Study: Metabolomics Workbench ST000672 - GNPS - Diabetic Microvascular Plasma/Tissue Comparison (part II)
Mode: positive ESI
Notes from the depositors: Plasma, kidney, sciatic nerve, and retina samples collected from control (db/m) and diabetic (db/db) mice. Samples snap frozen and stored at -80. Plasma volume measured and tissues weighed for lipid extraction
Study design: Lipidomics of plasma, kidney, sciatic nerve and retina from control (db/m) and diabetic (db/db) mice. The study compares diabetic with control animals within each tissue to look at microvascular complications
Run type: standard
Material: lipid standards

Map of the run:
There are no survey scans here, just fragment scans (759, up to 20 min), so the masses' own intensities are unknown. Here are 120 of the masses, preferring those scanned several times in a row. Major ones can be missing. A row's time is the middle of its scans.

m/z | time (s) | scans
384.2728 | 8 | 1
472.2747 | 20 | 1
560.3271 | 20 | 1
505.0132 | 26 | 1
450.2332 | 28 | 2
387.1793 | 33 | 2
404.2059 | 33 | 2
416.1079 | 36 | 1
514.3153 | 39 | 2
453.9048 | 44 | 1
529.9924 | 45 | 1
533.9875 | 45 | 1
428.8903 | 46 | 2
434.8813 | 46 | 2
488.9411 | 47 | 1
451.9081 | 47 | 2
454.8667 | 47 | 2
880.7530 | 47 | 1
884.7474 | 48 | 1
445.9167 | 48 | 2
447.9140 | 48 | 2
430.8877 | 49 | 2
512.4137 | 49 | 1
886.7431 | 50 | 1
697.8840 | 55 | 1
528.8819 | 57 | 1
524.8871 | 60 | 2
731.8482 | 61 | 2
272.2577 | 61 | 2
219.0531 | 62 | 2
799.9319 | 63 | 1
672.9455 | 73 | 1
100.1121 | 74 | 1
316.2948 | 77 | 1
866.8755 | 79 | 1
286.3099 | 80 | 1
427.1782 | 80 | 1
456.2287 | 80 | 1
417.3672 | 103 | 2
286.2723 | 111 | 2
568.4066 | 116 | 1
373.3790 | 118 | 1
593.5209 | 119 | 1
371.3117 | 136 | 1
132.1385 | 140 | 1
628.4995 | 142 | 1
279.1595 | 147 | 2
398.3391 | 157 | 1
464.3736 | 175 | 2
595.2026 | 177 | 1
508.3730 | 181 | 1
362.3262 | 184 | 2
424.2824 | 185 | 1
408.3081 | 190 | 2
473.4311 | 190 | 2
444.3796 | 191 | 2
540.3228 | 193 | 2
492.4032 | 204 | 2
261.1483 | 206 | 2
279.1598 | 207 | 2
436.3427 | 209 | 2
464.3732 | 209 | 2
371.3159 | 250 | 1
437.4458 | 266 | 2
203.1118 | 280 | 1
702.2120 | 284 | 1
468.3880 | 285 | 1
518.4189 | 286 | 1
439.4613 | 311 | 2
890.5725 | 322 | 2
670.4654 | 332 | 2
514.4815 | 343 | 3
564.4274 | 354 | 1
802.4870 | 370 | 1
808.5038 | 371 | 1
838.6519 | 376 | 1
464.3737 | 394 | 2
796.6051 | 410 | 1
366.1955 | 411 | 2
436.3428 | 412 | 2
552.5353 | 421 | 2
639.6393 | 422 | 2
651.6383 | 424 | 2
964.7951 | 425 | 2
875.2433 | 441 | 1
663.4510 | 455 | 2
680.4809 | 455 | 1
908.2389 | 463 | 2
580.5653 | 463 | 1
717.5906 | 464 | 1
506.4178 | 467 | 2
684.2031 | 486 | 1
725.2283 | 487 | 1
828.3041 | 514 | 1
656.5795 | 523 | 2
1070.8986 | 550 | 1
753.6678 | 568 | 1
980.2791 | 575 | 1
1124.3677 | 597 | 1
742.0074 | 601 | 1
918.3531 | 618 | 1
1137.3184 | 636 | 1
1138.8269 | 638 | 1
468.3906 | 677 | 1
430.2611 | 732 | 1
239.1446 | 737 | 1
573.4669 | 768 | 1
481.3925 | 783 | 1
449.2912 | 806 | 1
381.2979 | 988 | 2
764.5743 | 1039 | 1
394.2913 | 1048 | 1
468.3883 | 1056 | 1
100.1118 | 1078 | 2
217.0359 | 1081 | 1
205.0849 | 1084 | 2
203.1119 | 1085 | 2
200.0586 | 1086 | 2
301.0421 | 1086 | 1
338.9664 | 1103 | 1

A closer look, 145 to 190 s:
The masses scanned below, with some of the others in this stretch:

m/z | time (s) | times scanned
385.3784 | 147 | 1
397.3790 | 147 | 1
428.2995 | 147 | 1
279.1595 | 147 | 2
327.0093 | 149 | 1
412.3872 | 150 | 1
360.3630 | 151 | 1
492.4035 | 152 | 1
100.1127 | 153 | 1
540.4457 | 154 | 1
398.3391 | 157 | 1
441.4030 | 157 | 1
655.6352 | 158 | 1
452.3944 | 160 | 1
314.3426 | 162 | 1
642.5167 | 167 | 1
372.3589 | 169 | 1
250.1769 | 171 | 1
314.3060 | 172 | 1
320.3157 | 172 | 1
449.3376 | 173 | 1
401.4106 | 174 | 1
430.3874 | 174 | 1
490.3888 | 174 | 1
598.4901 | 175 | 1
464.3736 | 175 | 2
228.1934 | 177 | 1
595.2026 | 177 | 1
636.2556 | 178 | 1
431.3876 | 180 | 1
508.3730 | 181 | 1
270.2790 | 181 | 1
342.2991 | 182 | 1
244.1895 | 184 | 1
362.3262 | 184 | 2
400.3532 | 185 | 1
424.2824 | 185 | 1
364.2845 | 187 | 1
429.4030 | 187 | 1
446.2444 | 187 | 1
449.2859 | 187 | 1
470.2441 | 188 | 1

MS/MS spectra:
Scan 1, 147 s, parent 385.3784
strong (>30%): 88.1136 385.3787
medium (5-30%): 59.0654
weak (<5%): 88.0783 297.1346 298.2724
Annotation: Low-mass fragments fit 88.1136 C5H14N+. Formula candidates: C23H49N2O2+, score 0.34. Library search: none.

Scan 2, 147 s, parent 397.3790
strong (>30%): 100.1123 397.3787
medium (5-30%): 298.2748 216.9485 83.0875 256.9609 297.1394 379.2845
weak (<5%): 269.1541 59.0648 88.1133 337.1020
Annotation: Low-mass fragments fit 100.1123 C6H14N+. Formula candidates: C24H49N2O2+, score 0.38. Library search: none.

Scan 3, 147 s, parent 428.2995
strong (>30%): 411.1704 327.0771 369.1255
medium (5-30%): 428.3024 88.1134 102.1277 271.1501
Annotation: Low-mass fragments fit 102.1277 C6H16N+, 88.1134 C5H14N+. Formula: undetermined. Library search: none.

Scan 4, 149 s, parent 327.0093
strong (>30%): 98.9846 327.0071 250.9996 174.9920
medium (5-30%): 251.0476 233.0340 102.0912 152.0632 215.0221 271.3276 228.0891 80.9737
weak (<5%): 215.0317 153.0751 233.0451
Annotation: Ion formula probably C9H19Cl3O4P+.

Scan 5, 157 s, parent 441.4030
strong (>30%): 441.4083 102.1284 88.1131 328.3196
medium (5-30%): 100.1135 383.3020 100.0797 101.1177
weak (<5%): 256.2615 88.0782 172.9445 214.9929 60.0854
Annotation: Formula candidates: C26H53N2O3+, score 0.63. The first would be C26H52N2O3 as [M+H]+. Under C26H53N2O3+: assigned ions: 328.3196 C20H42NO2+, 256.2615 C16H34NO+, 102.1284 C6H16N+, 100.1135 C6H14N+, 88.1131 C5H14N+. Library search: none.

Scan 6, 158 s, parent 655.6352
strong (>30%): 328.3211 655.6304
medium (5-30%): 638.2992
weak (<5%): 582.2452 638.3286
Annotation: The ion is C40H83N2O4+. A better scan would help confirm this.
Peak assignments: 655.6304 precursor; 328.3211 C20H42NO2+

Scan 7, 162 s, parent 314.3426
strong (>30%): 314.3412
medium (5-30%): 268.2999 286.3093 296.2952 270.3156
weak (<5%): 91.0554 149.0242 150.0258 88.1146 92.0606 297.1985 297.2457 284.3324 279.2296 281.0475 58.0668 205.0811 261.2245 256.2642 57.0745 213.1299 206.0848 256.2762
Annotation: Likely formula C20H44NO ([M]+, ion C20H44NO+).
Peak assignments: 314.3412 precursor; 286.3093 C18H40NO+ (loss of C2H4); 284.3324 C19H42N+ (loss of CH2O); 270.3156 C18H40N+ (loss of C2H4O); 268.2999 C18H38N+ (loss of C2H6O); 256.2642 C16H34NO+ (loss of C4H10)
Structure candidates for C20H44NO [M]+, most likely first: hexadecyl-(2-hydroxyethyl)-dimethylazanium, CCCCCCCCCCCCCCCC[N+](C)(C)CCO (0.15); not listed (0.85)

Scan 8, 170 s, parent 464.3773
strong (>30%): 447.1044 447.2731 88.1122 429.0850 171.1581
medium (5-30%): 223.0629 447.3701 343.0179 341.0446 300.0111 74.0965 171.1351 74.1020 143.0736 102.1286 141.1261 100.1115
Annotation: Low-mass fragments fit 102.1286 C6H16N+, 100.1115 C6H14N+, 88.1122 C5H14N+, 74.0965 C4H12N+. Formula: undetermined. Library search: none.

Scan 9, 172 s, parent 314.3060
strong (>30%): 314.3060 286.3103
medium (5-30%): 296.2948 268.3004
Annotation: Likely formula C19H39NO2 ([M+H]+, ion C19H40NO2+).
Peak assignments: 314.3060 precursor; 296.2948 C19H38NO+ (loss of H2O); 286.3103 C18H40NO+ (loss of CO); 268.3004 C18H38N+ (loss of CH2O2)

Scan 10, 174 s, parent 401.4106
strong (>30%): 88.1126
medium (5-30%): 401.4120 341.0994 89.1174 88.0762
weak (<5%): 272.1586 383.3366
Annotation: Ion formula probably C24H53N2O2+. Another ion of the same compound would help confirm this.
Peak assignments: 401.4120 precursor; 88.1126 C5H14N+; 88.0762 C4H10NO+

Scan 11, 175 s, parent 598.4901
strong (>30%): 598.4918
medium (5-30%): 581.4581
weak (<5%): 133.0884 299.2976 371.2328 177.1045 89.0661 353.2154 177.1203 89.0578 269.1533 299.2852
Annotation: Likely formula C31H64O9 ([M+NH4]+, ion C31H68NO9+). Class: Organooxygen compounds.
Peak assignments: 598.4918 precursor; 581.4581 C31H65O9+ (loss of NH3); 299.2976 C19H39O2+
Structure candidates for C31H64O9 [M+NH4]+, most likely first: CCCCCCCCCCCCCCCOCCOCCOCCOCCOCCOCCOCCOCCO (0.49); CC(C)CCCC(C)CCCC(C)CCOCCOCCOCCOCCOCCOCCOCCOCCO (0.05); not listed (0.46)

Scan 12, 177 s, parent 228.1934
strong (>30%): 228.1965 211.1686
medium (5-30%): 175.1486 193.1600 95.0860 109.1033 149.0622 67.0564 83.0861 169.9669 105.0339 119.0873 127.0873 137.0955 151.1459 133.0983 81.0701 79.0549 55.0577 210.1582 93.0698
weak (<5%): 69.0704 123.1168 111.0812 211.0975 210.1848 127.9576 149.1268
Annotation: Losses from the precursor: NH3 to 211.1686, H2O to 210.1848. Formula candidates: C13H26NO2+, score 0.71. The first would be C13H25NO2 as [M+H]+. Under C13H26NO2+: fragments: 211.1686 C13H23O2+, 210.1848 C13H24NO+, 193.1600 C13H21O+, 175.1486 C13H19+, 123.1168 C9H15+, 111.0812 C7H11O+, 95.0860 C7H11+, 93.0698 C7H9+, 83.0861 C6H11+, 81.0701 C6H9+, 79.0549 C6H7+, 69.0704 C5H9+. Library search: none.

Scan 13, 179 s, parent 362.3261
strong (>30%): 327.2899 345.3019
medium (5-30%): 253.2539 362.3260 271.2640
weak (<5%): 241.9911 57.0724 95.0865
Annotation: Probably MG 17:0, C20H40O4, as [M+NH4]+.
Peak assignments: 362.3260 precursor; 345.3019 C20H41O4+ (loss of NH3); 327.2899 C20H39O3+ (loss of H2O + NH3); 271.2640 C17H35O2+ (loss of C3H9NO2); 253.2539 C17H33O+

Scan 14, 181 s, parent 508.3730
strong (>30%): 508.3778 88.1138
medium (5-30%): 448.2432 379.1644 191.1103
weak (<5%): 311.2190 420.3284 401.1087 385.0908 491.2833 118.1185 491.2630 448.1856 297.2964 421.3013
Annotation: Ion formula probably C26H55NO6P+. A better scan would help confirm this.
Peak assignments: 508.3778 precursor; 88.1138 C5H14N+
Structure candidates for C26H54NO6P [M+H]+, most likely first: CCCCCCCCCCCCCCCCCC1OCC(COP(=O)([O-])OCC[N+](C)(C)C)O1 (0.09); 2-acetyloxynonadecyl 2-(trimethylazaniumyl)ethyl phosphate, CCCCCCCCCCCCCCCCCC(COP(=O)([O-])OCC[N+](C)(C)C)OC(C)=O (0.03); not listed (0.88)

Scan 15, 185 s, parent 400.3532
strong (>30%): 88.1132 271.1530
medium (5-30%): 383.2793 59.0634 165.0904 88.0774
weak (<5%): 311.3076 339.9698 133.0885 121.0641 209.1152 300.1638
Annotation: Low-mass fragments fit 88.1132 C5H14N+, 88.0774 C4H10NO+. Formula: undetermined. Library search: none.

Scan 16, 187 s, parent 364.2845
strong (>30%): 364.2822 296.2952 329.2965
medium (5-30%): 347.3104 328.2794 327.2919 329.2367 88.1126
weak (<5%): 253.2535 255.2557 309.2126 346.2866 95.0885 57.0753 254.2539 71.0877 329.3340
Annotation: Ion formula probably C20H39NNaO3+. Another ion of the same compound would help confirm this.

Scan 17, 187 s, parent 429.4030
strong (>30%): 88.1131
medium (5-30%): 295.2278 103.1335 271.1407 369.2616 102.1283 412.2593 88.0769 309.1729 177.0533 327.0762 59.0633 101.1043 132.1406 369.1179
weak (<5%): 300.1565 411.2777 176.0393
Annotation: Low-mass fragments fit 102.1283 C6H16N+, 88.1131 C5H14N+, 88.0769 C4H10NO+. Formula: undetermined. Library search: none.

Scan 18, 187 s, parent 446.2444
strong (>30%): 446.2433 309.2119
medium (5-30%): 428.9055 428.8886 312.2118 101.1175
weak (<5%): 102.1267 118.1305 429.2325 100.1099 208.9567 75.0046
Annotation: Low-mass fragments fit 102.1267 C6H16N+. Formula candidates: C25H37NO4P+, score 0.22. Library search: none.

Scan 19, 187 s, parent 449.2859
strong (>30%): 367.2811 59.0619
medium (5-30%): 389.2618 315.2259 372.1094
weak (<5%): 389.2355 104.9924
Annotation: Low-mass fragments fit 59.0619 C2H7N2+. Formula candidates: C21H41N2O8+, score 0.20. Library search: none.

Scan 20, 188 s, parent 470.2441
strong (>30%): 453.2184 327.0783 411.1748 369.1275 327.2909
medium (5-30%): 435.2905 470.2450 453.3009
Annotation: Likely formula C27H33O4P ([M+NH4]+, ion C27H37NO4P+).
Peak assignments: 470.2450 precursor; 453.2184 C27H34O4P+ (loss of NH3); 411.1748 C24H28O4P+ (loss of C3H9N); 369.1275 C21H22O4P+; 327.0783 C18H16O4P+

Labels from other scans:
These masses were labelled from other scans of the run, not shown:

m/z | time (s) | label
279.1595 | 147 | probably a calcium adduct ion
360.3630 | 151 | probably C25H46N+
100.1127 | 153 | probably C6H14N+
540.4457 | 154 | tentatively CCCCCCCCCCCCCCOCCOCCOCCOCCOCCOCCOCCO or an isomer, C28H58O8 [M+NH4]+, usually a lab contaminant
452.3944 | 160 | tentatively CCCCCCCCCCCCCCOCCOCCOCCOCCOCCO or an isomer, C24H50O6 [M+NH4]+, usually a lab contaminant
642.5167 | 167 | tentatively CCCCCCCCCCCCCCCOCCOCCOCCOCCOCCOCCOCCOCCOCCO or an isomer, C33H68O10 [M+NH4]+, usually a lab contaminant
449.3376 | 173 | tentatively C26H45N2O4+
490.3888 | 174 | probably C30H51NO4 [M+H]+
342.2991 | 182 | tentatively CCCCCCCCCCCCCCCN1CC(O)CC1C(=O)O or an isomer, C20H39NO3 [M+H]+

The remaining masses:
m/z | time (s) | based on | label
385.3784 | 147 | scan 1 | unknown
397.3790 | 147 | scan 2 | unknown
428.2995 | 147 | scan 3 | unknown
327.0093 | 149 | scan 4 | tentatively C9H19Cl3O4P+
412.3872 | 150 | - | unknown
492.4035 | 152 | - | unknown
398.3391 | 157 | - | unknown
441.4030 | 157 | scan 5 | unknown
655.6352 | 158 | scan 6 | probably C40H83N2O4+
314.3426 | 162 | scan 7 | probably C20H44NO [M]+
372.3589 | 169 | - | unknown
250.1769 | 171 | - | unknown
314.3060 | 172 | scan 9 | probably C19H39NO2 [M+H]+
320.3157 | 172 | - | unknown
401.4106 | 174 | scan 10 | tentatively C24H53N2O2+
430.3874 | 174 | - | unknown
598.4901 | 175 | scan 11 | probably C31H64O9 [M+NH4]+
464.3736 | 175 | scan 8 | unknown
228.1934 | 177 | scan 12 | unknown
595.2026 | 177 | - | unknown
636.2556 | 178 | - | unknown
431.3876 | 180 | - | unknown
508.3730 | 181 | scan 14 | tentatively C26H55NO6P+
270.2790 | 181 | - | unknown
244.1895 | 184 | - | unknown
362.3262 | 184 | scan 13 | likely MG 17:0, C20H40O4 [M+NH4]+
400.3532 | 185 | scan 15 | unknown
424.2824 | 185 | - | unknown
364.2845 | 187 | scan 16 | tentatively C20H39NNaO3+
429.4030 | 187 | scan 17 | unknown
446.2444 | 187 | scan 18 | unknown
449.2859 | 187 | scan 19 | unknown
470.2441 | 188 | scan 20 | probably C27H33O4P [M+NH4]+